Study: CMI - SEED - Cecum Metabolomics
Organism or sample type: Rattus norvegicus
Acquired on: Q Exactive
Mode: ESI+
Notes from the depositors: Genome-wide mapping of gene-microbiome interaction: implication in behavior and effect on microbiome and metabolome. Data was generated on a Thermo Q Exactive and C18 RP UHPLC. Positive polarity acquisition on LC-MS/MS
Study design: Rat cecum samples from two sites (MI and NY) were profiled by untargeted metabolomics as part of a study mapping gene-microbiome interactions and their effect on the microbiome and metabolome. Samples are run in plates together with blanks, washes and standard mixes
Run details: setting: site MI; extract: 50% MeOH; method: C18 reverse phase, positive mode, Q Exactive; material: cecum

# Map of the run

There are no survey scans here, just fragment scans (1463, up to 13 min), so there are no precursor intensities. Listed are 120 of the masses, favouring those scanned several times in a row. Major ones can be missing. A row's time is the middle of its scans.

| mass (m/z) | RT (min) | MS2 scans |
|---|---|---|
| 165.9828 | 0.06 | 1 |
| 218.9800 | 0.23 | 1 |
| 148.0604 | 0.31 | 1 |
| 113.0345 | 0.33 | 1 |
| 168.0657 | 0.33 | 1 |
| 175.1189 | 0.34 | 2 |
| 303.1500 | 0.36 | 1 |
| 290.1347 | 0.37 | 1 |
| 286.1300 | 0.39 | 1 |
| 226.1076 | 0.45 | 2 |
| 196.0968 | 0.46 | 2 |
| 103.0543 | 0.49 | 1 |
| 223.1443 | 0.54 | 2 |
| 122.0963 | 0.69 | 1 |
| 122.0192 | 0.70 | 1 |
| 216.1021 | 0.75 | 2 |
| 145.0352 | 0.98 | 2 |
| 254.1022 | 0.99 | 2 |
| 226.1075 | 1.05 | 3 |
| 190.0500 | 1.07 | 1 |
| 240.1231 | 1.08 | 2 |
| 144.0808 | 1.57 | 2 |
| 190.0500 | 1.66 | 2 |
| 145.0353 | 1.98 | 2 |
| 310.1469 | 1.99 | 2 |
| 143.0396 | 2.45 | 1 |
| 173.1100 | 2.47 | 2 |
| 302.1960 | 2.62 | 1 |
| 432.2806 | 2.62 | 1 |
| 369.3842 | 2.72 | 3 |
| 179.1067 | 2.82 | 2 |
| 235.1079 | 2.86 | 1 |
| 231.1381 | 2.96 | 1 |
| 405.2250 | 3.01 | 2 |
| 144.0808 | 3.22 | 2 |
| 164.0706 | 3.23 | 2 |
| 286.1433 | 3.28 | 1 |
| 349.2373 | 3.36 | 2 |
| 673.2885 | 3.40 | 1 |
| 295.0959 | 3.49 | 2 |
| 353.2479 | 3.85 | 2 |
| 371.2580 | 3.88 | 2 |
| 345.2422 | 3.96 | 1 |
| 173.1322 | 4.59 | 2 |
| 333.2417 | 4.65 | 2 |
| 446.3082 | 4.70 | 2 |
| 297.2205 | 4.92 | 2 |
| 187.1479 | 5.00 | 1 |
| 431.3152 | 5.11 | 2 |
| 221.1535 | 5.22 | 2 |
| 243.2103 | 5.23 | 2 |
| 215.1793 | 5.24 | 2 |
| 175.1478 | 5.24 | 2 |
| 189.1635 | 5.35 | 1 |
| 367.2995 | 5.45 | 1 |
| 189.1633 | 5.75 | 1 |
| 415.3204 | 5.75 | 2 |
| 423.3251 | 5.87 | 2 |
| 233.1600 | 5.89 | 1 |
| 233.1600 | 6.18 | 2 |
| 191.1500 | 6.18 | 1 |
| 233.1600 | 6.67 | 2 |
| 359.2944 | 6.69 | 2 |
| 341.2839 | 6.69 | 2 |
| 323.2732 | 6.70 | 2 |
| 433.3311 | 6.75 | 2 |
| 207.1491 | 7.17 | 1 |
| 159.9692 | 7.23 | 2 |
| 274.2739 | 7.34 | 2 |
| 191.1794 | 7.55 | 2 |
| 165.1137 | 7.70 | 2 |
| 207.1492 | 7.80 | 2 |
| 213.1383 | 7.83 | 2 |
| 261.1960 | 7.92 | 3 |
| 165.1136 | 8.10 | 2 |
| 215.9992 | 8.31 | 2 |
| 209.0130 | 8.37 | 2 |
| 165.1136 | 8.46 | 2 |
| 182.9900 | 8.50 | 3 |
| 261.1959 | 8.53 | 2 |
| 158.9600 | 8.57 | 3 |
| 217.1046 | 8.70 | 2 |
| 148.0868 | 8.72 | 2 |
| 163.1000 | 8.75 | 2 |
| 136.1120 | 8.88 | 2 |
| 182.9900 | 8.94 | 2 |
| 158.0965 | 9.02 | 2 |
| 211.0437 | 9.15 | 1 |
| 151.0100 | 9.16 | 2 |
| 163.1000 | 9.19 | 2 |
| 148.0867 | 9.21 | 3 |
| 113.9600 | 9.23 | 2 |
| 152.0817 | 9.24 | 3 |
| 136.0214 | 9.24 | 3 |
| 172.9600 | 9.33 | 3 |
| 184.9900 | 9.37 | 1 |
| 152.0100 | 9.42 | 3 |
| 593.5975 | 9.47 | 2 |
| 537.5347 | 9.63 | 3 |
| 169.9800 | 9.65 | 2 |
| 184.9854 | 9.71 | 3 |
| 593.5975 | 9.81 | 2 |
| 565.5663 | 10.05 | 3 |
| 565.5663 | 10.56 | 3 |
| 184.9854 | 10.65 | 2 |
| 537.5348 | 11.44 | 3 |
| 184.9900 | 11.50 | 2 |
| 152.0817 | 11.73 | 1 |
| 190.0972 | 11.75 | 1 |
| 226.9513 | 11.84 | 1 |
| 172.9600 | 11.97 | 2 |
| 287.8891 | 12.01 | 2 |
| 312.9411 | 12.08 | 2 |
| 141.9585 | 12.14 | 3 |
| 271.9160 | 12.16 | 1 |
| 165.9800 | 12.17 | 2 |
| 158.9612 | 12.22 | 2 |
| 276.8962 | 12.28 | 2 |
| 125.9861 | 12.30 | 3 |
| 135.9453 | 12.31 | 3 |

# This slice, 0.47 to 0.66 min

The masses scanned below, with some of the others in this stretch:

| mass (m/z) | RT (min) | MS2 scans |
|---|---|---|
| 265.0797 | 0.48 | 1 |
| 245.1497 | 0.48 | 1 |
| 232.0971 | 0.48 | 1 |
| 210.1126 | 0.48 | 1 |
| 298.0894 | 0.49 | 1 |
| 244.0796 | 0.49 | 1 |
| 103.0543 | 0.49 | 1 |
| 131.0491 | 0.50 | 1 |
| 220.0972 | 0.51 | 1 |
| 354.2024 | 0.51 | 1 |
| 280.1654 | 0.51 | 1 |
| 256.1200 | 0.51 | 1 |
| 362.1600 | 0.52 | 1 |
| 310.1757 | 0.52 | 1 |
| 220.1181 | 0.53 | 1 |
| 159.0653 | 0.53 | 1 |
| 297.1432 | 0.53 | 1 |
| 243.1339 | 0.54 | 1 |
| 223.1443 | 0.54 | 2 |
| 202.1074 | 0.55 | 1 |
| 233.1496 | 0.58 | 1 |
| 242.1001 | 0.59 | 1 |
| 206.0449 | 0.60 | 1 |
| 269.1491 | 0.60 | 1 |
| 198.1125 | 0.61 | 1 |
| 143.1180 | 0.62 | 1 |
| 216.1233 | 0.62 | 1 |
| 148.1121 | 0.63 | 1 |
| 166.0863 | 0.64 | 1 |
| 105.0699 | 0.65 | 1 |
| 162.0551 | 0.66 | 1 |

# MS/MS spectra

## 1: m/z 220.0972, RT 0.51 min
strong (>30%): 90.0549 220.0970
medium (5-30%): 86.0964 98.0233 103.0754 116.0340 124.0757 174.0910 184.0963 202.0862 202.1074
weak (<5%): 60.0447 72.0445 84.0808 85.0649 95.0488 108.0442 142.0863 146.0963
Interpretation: Ion formula probably C12H14NO3+. Confidence 0.71.
Peaks:
- 60.0447: C2H6NO+
- 72.0445: C3H6NO+
- 84.0808: C5H10N+
- 85.0649: C5H9O+
- 90.0549: C3H8NO2+
- 95.0488: C6H7O+
- 98.0233: C4H4NO2+
- 108.0442: C6H6NO+
- 116.0340: C4H6NO3+
- 124.0757: C7H10NO+ (loss of C5H4O2)
- 146.0963: C10H12N+ (loss of C2H2O3)
- 174.0910: C11H12NO+ (loss of CH2O2)
- 202.0862: C12H12NO2+ (loss of H2O)
- 220.0970: C12H14NO3+ (precursor)

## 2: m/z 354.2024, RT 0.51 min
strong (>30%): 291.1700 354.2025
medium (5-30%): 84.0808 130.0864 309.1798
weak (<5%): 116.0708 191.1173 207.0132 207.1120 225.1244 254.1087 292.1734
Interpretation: Ion formula probably C17H28N3O5+. Confidence 0.64.
Peaks:
- 84.0808: C5H10N+
- 116.0708: C5H10NO2+
- 130.0864: C6H12NO2+
- 191.1173: C11H15N2O+
- 207.1120: C11H15N2O2+
- 225.1244: C11H17N2O3+
- 291.1700: C16H23N2O3+ (loss of CH5NO2)
- 309.1798: C16H25N2O4+ (loss of CH3NO)
- 354.2025: C17H28N3O5+ (precursor)

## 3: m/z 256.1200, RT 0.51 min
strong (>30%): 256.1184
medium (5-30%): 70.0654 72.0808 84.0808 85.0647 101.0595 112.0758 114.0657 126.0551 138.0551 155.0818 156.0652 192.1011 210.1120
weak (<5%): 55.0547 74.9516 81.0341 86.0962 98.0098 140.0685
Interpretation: Low-mass fragments fit 138.0551 C7H8NO2+, 126.0551 C6H8NO2+, 114.0657 C4H8N3O+, 112.0758 C6H10NO+, 86.0962 C5H12N+, 85.0647 C5H9O+, 84.0808 C5H10N+, 81.0341 C5H5O+, 72.0808 C4H10N+, 70.0654 C4H8N+, 55.0547 C4H7+. Candidate ion formulas, none certain: C10H15FN5O2+, score 0.27.

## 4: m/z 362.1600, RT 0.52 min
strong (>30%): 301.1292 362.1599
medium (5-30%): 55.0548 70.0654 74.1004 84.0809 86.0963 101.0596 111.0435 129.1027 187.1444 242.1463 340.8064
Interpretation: Low-mass fragments fit 129.1027 C6H13N2O+, 101.0596 C5H9O2+, 86.0963 C5H12N+, 84.0809 C5H10N+, 70.0654 C4H8N+, 55.0548 C4H7+.

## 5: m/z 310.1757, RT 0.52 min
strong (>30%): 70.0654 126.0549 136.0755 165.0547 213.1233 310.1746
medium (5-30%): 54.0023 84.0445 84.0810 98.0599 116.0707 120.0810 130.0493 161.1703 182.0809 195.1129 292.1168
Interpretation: [M+H]+ of C15H23N3O4; probably Pro-Pro-Pro, O=C(O)C1CCCN1C(=O)C1CCCN1C(=O)C1CCCN1 or a near isomer. Confidence 0.74. Class: Polypeptides.
Peaks:
- 70.0654: C4H8N+
- 84.0445: C4H6NO+
- 84.0810: C5H10N+
- 98.0599: C5H8NO+
- 116.0707: C5H10NO2+
- 120.0810: C8H10N+
- 126.0549: C6H8NO2+
- 130.0493: C5H8NO3+
- 136.0755: C8H10NO+
- 165.0547: C9H9O3+
- 182.0809: C9H12NO3+
- 195.1129: C10H15N2O2+
- 213.1233: C10H17N2O3+ (loss of C5H7NO)
- 310.1746: C15H24N3O4+ (precursor)

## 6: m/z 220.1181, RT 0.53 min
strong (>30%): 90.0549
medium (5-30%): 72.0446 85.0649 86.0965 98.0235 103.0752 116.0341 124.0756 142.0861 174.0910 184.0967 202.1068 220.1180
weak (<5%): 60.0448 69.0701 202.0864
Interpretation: [M+H]+ of pantothenic acid (C9H17NO5); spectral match. C(=O)(NCCC(=O)O)C(O)C(C)(C)CO Isomers are not excluded.
Peaks:
- 69.0701: C5H9+
- 72.0446: C3H6NO+
- 85.0649: C5H9O+
- 86.0965: C5H12N+
- 90.0549: C3H8NO2+
- 98.0235: C4H4NO2+
- 103.0752: C5H11O2+ (*C(O)C(C)(C)CO)
- 116.0341: C4H6NO3+ (*C(=O)NCCC(=O)O)
- 124.0756: C7H10NO+
- 142.0861: C7H12NO2+ (loss of C2H6O3)
- 184.0967: C9H14NO3+ (loss of 2 H2O)
- 202.1068: C9H16NO4+ (loss of H2O)
- 220.1180: C9H18NO5+ (precursor)

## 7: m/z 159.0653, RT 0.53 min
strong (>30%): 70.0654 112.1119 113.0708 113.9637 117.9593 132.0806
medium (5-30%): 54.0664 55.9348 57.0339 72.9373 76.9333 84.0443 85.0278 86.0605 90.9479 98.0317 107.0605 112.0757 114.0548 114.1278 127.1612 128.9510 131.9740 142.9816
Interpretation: Low-mass fragments fit 114.0548 C5H8NO2+, 113.0708 C5H9N2O+, 107.0605 C6H7N2+, 86.0605 C4H8NO+, 85.0278 C4H5O2+, 84.0443 C4H6NO+, 57.0339 C3H5O+.

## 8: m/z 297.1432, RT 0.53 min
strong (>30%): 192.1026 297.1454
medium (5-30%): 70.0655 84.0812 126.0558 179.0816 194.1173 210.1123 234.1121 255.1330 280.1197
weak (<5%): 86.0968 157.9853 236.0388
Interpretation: Ion C14H21N2O5+, likely [M+H]+ of C14H20N2O5; structure open. Confidence 0.84. Class: Carboxylic acids and derivatives. A better scan would help confirm this.
Peaks:
- 70.0655: C4H8N+
- 84.0812: C5H10N+
- 86.0968: C5H12N+
- 126.0558: C6H8NO2+
- 179.0816: C9H11N2O2+
- 192.1026: C11H14NO2+
- 194.1173: C11H16NO2+
- 210.1123: C11H16NO3+ (loss of C3H5NO2)
- 234.1121: C13H16NO3+ (loss of CH5NO2)
- 255.1330: C12H19N2O4+ (loss of C2H2O)
- 297.1454: C14H21N2O5+ (precursor)
Candidates for C14H20N2O5 [M+H]+, with the chance of each:
- CC(=O)NC(CCCCn1cc(O)c(=O)cc1C)C(=O)O (in silico), p=6%
- CC(=O)NC(CCCCn1ccc(=O)c(O)c1C)C(=O)O (in silico), p=4%
- CC(=O)NC(CCCCNCC(=O)c1ccco1)C(=O)O (in silico), p=3%
- something else, p=87%

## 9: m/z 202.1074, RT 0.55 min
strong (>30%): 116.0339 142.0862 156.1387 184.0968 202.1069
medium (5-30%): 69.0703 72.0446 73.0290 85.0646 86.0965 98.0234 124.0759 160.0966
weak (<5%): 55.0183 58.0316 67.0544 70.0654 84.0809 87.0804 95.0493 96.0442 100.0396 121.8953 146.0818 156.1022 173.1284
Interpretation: Comes out with scan 6, and together they fit one molecule, C9H17NO5, as [M+H]+ there and [M+H-H2O]+ here. [M+H-H2O]+ of C9H17NO5, probably pantothenic acid, CC(C)(CO)C(O)C(=O)NCCC(=O)O. Confidence 0.89. Class: Organooxygen compounds.
Peaks:
- 55.0183: C3H3O+
- 67.0544: C5H7+
- 69.0703: C5H9+
- 70.0654: C4H8N+
- 72.0446: C3H6NO+
- 73.0290: C3H5O2+
- 84.0809: C5H10N+
- 85.0646: C5H9O+
- 86.0965: C5H12N+
- 87.0804: C5H11O+
- 95.0493: C6H7O+
- 96.0442: C5H6NO+
- 98.0234: C4H4NO2+
- 100.0396: C4H6NO2+
- 116.0339: C4H6NO3+ (*C(=O)NCCC(=O)O)
- 124.0759: C7H10NO+ (loss of C2H6O3)
- 142.0862: C7H12NO2+ (loss of C2H4O2)
- 146.0818: C6H12NO3+ (*NC(=O)C(O)C(C)(C)CO)
- 156.1022: C8H14NO2+ (loss of CH2O2)
- 160.0966: C7H14NO3+ (loss of C2H2O)
- 184.0968: C9H14NO3+ (loss of H2O)
- 202.1069: C9H16NO4+ (precursor)
Candidates for C9H17NO5 [M+H-H2O]+, with the chance of each:
- pantothenic acid, CC(C)(CO)C(O)C(=O)NCCC(=O)O, p=89%
- something else, p=11%

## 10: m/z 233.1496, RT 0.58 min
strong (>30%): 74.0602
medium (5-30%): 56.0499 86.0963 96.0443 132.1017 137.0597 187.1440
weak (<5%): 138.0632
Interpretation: Ion C10H21N2O4+, likely [M+H]+ of C10H20N2O4; structure open. Confidence 0.97. Class: Carboxylic acids and derivatives.
Peaks:
- 56.0499: C3H6N+
- 74.0602: C3H8NO+
- 86.0963: C5H12N+
- 96.0443: C5H6NO+
- 132.1017: C6H14NO2+
- 137.0597: C8H9O2+
- 187.1440: C9H19N2O2+ (loss of CH2O2)

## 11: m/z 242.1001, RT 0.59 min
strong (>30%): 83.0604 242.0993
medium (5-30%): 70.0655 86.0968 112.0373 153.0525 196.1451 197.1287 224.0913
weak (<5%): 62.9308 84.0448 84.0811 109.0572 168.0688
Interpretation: Appears at about the same time as scan 6, and together they fit one molecule, C9H17NO5, as [M+H]+ there and [M+Na]+ here. That would make the ion C9H17NNaO5+.

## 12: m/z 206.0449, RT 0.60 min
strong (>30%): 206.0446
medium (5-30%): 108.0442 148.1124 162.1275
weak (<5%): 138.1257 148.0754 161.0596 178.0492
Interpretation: Ion formula probably C10H8NO4+.

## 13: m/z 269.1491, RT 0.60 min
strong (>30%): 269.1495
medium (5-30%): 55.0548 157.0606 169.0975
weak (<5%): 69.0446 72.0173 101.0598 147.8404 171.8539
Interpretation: Ion formula probably C13H21N2O4+. Another ion of the same compound would help confirm this. Confidence 0.85.
Peaks:
- 55.0548: C4H7+
- 69.0446: C3H5N2+
- 101.0598: C5H9O2+
- 157.0606: C6H9N2O3+
- 169.0975: C8H13N2O2+
- 269.1495: C13H21N2O4+ (precursor)

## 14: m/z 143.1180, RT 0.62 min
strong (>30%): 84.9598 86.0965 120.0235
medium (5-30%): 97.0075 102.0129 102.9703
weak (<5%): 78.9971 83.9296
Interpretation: Ion C7H15N2O+, likely [M+H]+ of C7H14N2O; structure open. Much of the strong signal is not assigned to this ion.

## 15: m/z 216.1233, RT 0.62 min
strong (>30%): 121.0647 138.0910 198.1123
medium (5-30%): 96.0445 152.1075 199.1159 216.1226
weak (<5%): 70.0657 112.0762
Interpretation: Ion C10H18NO4+, likely [M+H]+ of C10H17NO4; structure open. Confidence 0.85.
Peaks:
- 70.0657: C4H8N+
- 96.0445: C5H6NO+
- 112.0762: C6H10NO+
- 121.0647: C8H9O+
- 138.0910: C8H12NO+ (loss of C2H6O3)
- 152.1075: C9H14NO+ (loss of CH2O2 + H2O)
- 198.1123: C10H16NO3+ (loss of H2O)
- 216.1226: C10H18NO4+ (precursor)

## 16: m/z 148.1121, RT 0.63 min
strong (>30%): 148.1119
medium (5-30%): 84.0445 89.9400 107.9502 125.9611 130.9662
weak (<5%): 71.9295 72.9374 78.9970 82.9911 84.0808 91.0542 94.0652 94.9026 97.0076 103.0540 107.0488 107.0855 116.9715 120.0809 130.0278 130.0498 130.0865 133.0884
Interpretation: Ion formula probably C10H14N+. Another ion of the same compound would help confirm this.

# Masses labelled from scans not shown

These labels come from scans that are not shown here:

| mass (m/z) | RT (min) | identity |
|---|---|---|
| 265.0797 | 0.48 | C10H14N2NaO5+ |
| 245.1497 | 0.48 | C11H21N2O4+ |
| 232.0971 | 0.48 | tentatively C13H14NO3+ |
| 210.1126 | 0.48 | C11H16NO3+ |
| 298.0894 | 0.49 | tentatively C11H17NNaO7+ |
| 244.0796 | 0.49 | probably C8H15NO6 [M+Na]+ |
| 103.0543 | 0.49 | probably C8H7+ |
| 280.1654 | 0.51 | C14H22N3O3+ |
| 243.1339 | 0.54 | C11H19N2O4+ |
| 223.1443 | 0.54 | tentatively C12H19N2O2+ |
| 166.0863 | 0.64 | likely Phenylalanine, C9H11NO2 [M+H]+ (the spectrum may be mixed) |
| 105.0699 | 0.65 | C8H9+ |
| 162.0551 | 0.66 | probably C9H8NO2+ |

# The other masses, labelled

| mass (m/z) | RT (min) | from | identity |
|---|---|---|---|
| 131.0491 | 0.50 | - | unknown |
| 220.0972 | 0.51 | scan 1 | tentatively C12H14NO3+ |
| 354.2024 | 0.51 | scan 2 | tentatively C17H28N3O5+ |
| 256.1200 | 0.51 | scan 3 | unknown |
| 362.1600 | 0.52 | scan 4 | unknown |
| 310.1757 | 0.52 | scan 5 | likely Pro-Pro-Pro or an isomer, C15H23N3O4 [M+H]+ |
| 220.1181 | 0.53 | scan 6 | putatively pantothenic acid, C9H17NO5 [M+H]+ |
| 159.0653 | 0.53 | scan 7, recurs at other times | unknown (perhaps background, or a peak's tail) |
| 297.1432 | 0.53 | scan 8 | probably C14H20N2O5 [M+H]+ |
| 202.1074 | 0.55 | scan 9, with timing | probably [M+H-H2O]+ of the molecule that gives 220.1181 (putatively pantothenic acid) |
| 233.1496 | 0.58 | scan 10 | probably C10H20N2O4 [M+H]+ |
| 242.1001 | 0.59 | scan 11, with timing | probably [M+Na]+ of the molecule that gives 220.1181 (putatively pantothenic acid) |
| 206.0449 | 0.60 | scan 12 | tentatively C10H8NO4+ |
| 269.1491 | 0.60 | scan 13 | tentatively C13H21N2O4+ |
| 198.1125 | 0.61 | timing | probably [M+H-H2O]+ of the molecule that gives 216.1233 (C10H17NO4) |
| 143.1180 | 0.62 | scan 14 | probably C7H14N2O [M+H]+ (the spectrum may be mixed) |
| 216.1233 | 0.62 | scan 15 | probably C10H17NO4 [M+H]+ |
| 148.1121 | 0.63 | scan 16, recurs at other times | tentatively C10H14N+ (perhaps background, or a peak's tail) |

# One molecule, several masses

- At 0.53 min, 3 masses probably come from one molecule, putatively pantothenic acid (C9H17NO5): 220.1181 [M+H]+, 242.1001 [M+Na]+ and 202.1074 [M+H-H2O]+.
- At 0.62 min, 2 masses probably come from one molecule, C10H17NO4: 216.1233 [M+H]+ and 198.1125 [M+H-H2O]+.